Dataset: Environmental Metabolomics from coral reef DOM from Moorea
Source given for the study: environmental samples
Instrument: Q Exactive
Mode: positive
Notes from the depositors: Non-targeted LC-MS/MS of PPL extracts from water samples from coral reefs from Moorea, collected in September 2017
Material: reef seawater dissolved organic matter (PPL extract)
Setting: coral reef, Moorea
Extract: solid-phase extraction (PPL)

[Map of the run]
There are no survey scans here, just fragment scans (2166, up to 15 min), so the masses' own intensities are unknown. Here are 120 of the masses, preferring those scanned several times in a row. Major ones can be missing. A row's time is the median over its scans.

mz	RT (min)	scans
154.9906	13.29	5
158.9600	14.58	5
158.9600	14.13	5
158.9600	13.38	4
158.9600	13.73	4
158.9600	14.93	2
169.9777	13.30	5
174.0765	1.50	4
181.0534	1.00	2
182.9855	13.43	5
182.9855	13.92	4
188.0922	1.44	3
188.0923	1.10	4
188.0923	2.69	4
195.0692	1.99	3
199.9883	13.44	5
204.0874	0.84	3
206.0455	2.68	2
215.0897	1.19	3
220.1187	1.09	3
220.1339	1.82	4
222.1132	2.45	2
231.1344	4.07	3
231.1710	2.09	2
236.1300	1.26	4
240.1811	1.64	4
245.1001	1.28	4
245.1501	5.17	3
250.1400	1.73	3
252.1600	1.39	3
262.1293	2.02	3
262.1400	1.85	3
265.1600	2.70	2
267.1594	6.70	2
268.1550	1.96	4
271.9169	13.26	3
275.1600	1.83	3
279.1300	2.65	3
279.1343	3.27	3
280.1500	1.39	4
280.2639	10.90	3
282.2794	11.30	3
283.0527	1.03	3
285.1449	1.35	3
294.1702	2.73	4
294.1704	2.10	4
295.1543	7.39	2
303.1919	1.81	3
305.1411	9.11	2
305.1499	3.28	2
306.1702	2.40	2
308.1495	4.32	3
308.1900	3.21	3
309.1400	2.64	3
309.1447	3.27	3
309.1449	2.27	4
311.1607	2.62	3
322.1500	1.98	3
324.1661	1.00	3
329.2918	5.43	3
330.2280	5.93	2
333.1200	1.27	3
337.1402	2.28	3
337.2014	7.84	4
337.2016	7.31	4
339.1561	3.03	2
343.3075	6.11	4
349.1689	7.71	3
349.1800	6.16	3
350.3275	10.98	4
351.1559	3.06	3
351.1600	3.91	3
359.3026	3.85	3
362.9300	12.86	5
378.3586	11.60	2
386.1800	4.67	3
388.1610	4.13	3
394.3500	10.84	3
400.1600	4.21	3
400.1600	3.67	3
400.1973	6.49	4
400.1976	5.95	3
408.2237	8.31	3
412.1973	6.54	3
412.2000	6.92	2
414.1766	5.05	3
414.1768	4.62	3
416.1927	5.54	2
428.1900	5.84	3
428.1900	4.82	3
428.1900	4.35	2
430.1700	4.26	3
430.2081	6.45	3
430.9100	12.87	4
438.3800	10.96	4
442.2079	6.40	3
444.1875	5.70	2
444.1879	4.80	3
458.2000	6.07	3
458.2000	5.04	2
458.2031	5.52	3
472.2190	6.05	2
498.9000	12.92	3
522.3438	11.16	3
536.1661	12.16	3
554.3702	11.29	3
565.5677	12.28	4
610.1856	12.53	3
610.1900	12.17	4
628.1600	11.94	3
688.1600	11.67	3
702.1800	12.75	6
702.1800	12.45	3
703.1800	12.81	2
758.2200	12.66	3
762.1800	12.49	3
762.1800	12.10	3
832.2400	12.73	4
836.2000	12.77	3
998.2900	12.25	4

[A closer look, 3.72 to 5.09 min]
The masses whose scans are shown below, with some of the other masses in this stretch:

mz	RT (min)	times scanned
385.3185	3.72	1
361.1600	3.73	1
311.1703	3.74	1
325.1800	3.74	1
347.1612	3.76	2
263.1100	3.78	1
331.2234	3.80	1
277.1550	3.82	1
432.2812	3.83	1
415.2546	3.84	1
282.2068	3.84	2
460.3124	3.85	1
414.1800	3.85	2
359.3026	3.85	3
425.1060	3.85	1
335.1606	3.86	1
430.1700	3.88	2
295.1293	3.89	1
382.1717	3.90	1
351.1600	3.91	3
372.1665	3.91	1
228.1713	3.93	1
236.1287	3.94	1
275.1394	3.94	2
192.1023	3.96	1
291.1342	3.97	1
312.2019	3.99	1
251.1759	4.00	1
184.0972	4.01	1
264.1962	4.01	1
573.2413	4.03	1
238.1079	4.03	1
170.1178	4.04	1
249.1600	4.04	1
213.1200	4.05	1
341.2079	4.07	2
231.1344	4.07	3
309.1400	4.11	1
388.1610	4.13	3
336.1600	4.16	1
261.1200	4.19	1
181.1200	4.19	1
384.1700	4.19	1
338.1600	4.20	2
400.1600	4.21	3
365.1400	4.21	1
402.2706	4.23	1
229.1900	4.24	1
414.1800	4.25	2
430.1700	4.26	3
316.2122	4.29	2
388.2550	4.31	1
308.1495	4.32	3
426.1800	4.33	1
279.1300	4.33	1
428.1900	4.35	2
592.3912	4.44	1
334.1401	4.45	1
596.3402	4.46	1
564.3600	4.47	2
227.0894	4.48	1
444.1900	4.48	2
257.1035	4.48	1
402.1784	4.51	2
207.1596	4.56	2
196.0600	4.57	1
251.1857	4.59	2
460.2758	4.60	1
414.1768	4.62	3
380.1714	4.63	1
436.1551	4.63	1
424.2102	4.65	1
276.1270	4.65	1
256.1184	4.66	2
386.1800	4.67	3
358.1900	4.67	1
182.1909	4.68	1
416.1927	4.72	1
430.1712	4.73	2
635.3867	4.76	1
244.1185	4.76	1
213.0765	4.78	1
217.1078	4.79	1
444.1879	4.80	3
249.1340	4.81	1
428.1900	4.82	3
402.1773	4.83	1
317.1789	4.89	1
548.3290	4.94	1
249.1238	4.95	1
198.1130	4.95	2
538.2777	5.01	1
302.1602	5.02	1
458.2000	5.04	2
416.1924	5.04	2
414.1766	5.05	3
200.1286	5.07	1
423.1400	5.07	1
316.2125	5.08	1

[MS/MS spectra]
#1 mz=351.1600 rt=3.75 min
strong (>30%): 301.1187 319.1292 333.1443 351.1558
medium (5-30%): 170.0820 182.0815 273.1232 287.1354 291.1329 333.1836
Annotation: Likely calcium adduct ion: CaC16H27N2O4+. Confidence 0.53.

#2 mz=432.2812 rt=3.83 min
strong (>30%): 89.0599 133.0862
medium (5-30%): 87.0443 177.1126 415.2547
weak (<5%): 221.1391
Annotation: [M+NH4]+ of C18H38O10, probably Nonaethylene glycol, OCCOCCOCCOCCOCCOCCOCCOCCOCCO. Confidence 0.88. Class: Organooxygen compounds.
Ranked candidates for C18H38O10 [M+NH4]+:
  Nonaethylene glycol, OCCOCCOCCOCCOCCOCCOCCOCCOCCO: 0.88
  none of these: 0.12

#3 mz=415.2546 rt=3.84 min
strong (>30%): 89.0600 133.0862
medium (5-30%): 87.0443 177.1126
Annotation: Appears at about the same time as scan 2, and together they fit one molecule, C18H38O10, as [M+NH4]+ there and [M+H]+ here. Level 3: C18H38O10 | [M+H]+ | Nonaethylene glycol or isomer | OCCOCCOCCOCCOCCOCCOCCOCCOCCO. Belongs to Organic oxygen compounds / Organooxygen compounds.

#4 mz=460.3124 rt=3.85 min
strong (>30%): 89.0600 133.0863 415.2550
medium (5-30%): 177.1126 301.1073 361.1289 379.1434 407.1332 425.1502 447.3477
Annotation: Likely formula C20H42O10 ([M+NH4]+, ion C20H46NO10+). Confidence 0.94. Class: Organooxygen compounds.

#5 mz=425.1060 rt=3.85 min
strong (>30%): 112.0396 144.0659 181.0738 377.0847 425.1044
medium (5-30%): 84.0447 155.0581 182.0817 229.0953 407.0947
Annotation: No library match. Ranked ion formulas (unconfirmed): C15H25N2O8S2+, score 0.38. Precursor loses H2O to 407.0947. By mass alone: 144.0659 C6H10NO3+, 112.0396 C5H6NO2+, 84.0447 C4H6NO+. Commonly read as 84.0447 (glutamate or glutamine fragment), though other structures fit.

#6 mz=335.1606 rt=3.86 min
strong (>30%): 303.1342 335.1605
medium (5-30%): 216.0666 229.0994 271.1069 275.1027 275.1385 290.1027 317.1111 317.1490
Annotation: The ion is C17H23N2O5+. Confidence 0.90.

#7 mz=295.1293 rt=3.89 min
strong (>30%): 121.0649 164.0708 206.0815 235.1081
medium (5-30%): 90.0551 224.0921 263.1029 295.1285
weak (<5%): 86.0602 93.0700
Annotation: Likely formula C14H18N2O5 ([M+H]+, ion C14H19N2O5+). Confidence 0.98. Class: Carboxylic acids and derivatives.
Ranked candidates for C14H18N2O5 [M+H]+:
  COC(=O)CNC(=O)CC(=O)NCCc1ccc(O)cc1 (in silico): 0.22
  none of these: 0.78

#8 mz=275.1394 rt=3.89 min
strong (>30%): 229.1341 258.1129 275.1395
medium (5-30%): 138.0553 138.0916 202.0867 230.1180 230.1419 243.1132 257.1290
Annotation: The ion is C15H19N2O3+. Confidence 0.98.

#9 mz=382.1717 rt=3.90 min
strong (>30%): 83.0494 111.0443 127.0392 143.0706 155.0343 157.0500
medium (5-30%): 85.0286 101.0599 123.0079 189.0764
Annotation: Likely formula C15H24O10 ([M+NH4]+, ion C15H28NO10+). Confidence 0.94.

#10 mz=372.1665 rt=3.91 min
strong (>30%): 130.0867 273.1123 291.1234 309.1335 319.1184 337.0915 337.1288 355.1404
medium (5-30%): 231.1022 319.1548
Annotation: The ion is C17H26NO8+. Confidence 1.00.

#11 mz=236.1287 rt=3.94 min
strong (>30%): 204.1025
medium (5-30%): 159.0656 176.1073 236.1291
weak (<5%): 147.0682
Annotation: The ion is C13H18NO3+. Confidence 1.00.

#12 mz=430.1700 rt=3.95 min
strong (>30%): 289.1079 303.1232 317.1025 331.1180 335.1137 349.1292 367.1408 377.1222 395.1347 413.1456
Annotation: The ion is C19H28NO10+. Confidence 1.00.

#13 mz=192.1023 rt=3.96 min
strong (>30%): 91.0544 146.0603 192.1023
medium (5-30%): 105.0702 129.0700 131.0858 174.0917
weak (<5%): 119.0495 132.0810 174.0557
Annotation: The ion is C11H14NO2+. Confidence 1.00.

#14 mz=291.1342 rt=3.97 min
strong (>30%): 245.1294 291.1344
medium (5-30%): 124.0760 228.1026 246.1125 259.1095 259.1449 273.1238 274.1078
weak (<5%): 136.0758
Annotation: The ion is C15H19N2O4+. Confidence 1.00.

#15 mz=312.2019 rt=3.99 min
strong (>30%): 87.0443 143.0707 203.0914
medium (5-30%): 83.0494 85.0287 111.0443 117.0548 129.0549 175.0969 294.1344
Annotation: Likely formula C13H26O7 ([M+NH4]+, ion C13H30NO7+). Confidence 0.91.

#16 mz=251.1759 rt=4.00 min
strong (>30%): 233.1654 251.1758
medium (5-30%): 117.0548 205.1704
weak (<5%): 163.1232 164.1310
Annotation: Likely formula C14H22N2O2 ([M+H]+, ion C14H23N2O2+). Confidence 0.97.

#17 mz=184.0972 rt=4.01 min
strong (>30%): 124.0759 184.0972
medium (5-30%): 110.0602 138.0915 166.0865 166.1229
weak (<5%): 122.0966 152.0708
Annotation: The ion is C9H14NO3+. Confidence 1.00.

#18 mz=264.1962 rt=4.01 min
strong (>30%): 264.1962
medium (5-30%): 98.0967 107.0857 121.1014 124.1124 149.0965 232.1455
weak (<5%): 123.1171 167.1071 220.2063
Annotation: The ion is C16H26NO2+. Confidence 1.00.

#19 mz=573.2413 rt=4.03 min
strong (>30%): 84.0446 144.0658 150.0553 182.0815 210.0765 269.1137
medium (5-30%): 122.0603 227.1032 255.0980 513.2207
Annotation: The ion is C24H37N4O12+. Confidence 0.91. Class: Carboxylic acids and derivatives.

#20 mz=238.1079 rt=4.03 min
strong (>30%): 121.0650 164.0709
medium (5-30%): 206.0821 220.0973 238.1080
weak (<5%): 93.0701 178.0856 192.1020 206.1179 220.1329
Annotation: Likely formula C12H15NO4 ([M+H]+, ion C12H16NO4+). Confidence 0.95.
Ranked candidates for C12H15NO4 [M+H]+:
  CC(C(=O)O)C(=O)NCCc1ccc(O)cc1: 0.11
  4-[2-(4-hydroxyphenyl)ethylamino]-4-oxobutanoic acid, O=C(O)CCC(=O)NCCc1ccc(O)cc1: 0.03
  none of these: 0.86

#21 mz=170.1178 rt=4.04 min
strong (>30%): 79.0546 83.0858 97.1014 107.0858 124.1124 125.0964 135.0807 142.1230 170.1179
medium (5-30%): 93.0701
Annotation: The ion is C9H16NO2+. Confidence 1.00.
Ranked candidates for C9H17NO3 [M+H-H2O]+:
  9-amino-9-oxononanoic acid, NC(=O)CCCCCCCC(=O)O: 0.10
  none of these: 0.90

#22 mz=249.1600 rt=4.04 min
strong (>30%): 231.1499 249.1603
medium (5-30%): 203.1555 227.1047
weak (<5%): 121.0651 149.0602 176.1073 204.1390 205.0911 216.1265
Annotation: The ion is C14H21N2O2+. Confidence 0.97.

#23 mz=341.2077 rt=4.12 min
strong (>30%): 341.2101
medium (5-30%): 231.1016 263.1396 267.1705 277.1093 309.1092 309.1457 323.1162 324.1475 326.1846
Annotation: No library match. No formula scored well.

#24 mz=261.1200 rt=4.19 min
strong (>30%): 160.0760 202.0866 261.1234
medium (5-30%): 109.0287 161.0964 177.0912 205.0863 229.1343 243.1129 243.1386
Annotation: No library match. No formula scored well. By mass alone: 109.0287 C6H5O2+.

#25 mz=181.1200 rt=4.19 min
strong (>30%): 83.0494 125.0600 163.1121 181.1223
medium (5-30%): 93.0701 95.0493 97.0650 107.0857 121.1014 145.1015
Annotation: Likely formula C11H16O2 ([M+H]+, ion C11H17O2+). Confidence 0.78.
Ranked candidates for C11H16O2 [M+H]+:
  Dihydroactinidiolide, CC1(C)CCCC2(C)OC(=O)C=C12: 0.21
  5,5-dimethyl-4-prop-2-enylcyclohexane-1,3-dione, C=CCC1C(=O)CC(=O)CC1(C)C: 0.06
  2,2-dimethyl-5,6,7,8-tetrahydro-3H-chromen-4-one, CC1(C)CC(=O)C2=C(CCCC2)O1: 0.06
  none of these: 0.67

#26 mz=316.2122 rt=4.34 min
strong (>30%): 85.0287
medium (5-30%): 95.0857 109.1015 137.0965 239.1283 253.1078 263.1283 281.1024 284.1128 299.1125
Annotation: acylcarnitine; CAR 9:1;O; C16H29NO5; [M+H]+.

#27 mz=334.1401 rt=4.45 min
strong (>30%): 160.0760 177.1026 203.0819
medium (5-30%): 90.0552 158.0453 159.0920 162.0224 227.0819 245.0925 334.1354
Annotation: Likely formula C16H19N3O5 ([M+H]+, ion C16H20N3O5+). Confidence 0.76.

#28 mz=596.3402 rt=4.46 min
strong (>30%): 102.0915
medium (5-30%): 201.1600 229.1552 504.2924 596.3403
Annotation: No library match. Ranked ion formulas (unconfirmed): C26H50N3O12+, score 0.10. By mass alone: 102.0915 C5H12NO+.

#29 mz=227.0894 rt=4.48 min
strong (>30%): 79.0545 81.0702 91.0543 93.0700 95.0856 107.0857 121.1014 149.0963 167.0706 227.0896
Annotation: Likely formula C9H16O5 ([M+Na]+, ion C9H16NaO5+). Another ion of the same compound would help confirm this. Confidence 0.92.

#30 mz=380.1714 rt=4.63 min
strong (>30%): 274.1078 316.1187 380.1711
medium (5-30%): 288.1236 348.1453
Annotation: The ion is C19H26NO7+. Confidence 0.96.

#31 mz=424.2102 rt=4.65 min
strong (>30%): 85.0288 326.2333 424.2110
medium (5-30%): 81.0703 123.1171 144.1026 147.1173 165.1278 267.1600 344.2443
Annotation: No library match. Ranked ion formulas (unconfirmed): C18H35NO8P+, score 0.16. Precursor loses HPO3 to 344.2443, H3PO4 to 326.2333. By mass alone: 165.1278 C11H17O+, 147.1173 C11H15+, 123.1171 C9H15+, 85.0288 C4H5O2+, 81.0703 C6H9+.

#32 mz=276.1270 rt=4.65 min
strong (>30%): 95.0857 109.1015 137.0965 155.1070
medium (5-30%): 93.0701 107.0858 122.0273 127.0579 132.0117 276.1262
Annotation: The ion is C12H22NO4S+. Confidence 0.99. Class: Carboxylic acids and derivatives.

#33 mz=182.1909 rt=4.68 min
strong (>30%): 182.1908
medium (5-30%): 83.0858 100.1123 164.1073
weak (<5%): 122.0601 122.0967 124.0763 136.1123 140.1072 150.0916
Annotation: The ion is C12H24N+. Confidence 0.98.

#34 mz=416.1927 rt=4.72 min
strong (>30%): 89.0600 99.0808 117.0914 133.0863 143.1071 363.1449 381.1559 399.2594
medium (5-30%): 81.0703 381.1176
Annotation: Likely formula C19H26O9 ([M+NH4]+, ion C19H30NO9+). Confidence 0.89.

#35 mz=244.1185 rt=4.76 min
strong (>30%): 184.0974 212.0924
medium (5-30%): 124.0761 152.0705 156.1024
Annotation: Likely formula C11H17NO5 ([M+H]+, ion C11H18NO5+). Confidence 0.97.

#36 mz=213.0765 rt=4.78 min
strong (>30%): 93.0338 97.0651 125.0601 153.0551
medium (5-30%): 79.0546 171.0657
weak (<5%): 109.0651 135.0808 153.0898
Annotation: Likely formula C10H12O5 ([M+H]+, ion C10H13O5+). Confidence 0.72.

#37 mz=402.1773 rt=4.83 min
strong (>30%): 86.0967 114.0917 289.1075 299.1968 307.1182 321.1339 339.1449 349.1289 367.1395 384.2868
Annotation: The ion is C18H28NO9+. Confidence 1.00.

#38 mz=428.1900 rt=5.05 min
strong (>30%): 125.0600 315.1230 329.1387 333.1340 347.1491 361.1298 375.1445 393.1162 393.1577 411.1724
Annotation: Likely formula C20H26O9 ([M+NH4]+, ion C20H30NO9+). Confidence 0.95.

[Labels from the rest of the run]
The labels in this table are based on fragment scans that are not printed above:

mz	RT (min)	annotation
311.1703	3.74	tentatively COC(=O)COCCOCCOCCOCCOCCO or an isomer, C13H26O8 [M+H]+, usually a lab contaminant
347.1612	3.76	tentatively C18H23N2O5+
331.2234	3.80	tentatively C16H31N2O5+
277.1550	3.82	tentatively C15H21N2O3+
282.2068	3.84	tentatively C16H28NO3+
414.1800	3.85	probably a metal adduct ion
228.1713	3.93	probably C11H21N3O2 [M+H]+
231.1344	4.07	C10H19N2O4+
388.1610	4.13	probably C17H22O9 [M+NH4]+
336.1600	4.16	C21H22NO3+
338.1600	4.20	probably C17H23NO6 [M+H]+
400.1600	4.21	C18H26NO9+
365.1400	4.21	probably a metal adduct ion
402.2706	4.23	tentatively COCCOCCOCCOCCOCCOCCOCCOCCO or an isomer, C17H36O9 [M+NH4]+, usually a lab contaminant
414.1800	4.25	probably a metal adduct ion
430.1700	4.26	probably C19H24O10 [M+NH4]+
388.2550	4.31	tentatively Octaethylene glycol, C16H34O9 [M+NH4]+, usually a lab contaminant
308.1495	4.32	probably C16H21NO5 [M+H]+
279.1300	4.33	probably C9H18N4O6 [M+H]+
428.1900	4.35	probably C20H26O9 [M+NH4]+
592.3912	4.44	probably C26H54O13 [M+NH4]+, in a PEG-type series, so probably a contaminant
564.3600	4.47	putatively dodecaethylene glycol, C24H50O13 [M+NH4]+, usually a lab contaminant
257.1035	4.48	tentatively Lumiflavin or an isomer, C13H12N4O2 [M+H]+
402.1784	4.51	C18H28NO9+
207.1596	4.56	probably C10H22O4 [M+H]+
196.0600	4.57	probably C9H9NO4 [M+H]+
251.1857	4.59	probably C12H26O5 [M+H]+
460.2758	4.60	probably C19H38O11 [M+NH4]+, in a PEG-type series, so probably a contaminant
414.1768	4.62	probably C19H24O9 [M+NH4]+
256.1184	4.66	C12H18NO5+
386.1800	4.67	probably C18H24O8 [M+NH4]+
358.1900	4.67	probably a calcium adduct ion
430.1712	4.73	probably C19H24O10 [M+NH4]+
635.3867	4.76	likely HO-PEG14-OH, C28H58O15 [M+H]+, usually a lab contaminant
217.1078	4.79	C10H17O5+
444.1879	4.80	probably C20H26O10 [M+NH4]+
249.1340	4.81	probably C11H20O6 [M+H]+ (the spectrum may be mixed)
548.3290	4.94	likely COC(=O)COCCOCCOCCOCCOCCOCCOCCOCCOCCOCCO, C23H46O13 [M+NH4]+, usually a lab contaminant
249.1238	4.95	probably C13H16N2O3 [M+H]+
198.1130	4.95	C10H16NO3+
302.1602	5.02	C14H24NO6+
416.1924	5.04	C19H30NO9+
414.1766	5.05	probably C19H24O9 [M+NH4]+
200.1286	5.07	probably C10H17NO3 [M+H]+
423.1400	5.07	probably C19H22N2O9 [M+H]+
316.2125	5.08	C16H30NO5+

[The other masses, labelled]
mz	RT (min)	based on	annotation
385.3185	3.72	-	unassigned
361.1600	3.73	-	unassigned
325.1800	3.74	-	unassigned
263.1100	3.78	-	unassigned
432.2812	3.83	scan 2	likely Nonaethylene glycol, C18H38O10 [M+NH4]+, usually a lab contaminant
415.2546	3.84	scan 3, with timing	probably [M+H]+ of the molecule that gives 432.2812 (likely Nonaethylene glycol), usually a lab contaminant
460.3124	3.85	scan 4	probably C20H42O10 [M+NH4]+, in a PEG-type series, so probably a contaminant
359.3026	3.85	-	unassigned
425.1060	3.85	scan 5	unassigned
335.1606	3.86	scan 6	C17H23N2O5+
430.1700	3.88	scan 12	C19H28NO10+
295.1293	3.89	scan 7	probably C14H18N2O5 [M+H]+
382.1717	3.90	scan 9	probably C15H24O10 [M+NH4]+
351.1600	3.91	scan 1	probably a calcium adduct ion
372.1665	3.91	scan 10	C17H26NO8+
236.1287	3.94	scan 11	C13H18NO3+
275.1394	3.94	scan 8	C15H19N2O3+
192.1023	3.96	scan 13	C11H14NO2+
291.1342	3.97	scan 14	C15H19N2O4+
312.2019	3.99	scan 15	probably C13H26O7 [M+NH4]+
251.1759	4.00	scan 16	probably C14H22N2O2 [M+H]+
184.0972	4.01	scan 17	C9H14NO3+
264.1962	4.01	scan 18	C16H26NO2+
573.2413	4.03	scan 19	C24H37N4O12+
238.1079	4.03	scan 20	probably C12H15NO4 [M+H]+
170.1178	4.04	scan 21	C9H16NO2+
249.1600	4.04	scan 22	C14H21N2O2+
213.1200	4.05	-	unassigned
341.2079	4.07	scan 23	unassigned
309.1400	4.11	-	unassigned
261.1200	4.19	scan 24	unassigned
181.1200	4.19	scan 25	probably C11H16O2 [M+H]+
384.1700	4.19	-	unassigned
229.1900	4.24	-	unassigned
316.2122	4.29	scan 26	CAR 9:1;O, C16H29NO5 [M+H]+
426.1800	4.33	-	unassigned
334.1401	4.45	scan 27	probably C16H19N3O5 [M+H]+
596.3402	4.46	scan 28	unassigned
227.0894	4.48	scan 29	probably C9H16O5 [M+Na]+
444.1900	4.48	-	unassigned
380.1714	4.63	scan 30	C19H26NO7+
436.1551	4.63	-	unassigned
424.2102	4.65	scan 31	unassigned
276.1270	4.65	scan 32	C12H22NO4S+
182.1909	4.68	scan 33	C12H24N+
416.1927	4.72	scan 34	probably C19H26O9 [M+NH4]+
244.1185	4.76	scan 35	probably C11H17NO5 [M+H]+
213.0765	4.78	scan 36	probably C10H12O5 [M+H]+
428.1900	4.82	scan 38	probably C20H26O9 [M+NH4]+
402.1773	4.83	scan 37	C18H28NO9+
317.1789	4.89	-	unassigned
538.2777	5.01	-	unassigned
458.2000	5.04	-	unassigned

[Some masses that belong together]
- At 3.83 min, 2 masses probably come from one molecule, likely Nonaethylene glycol (C18H38O10), usually a lab contaminant: 432.2812 [M+NH4]+ and 415.2546 [M+H]+.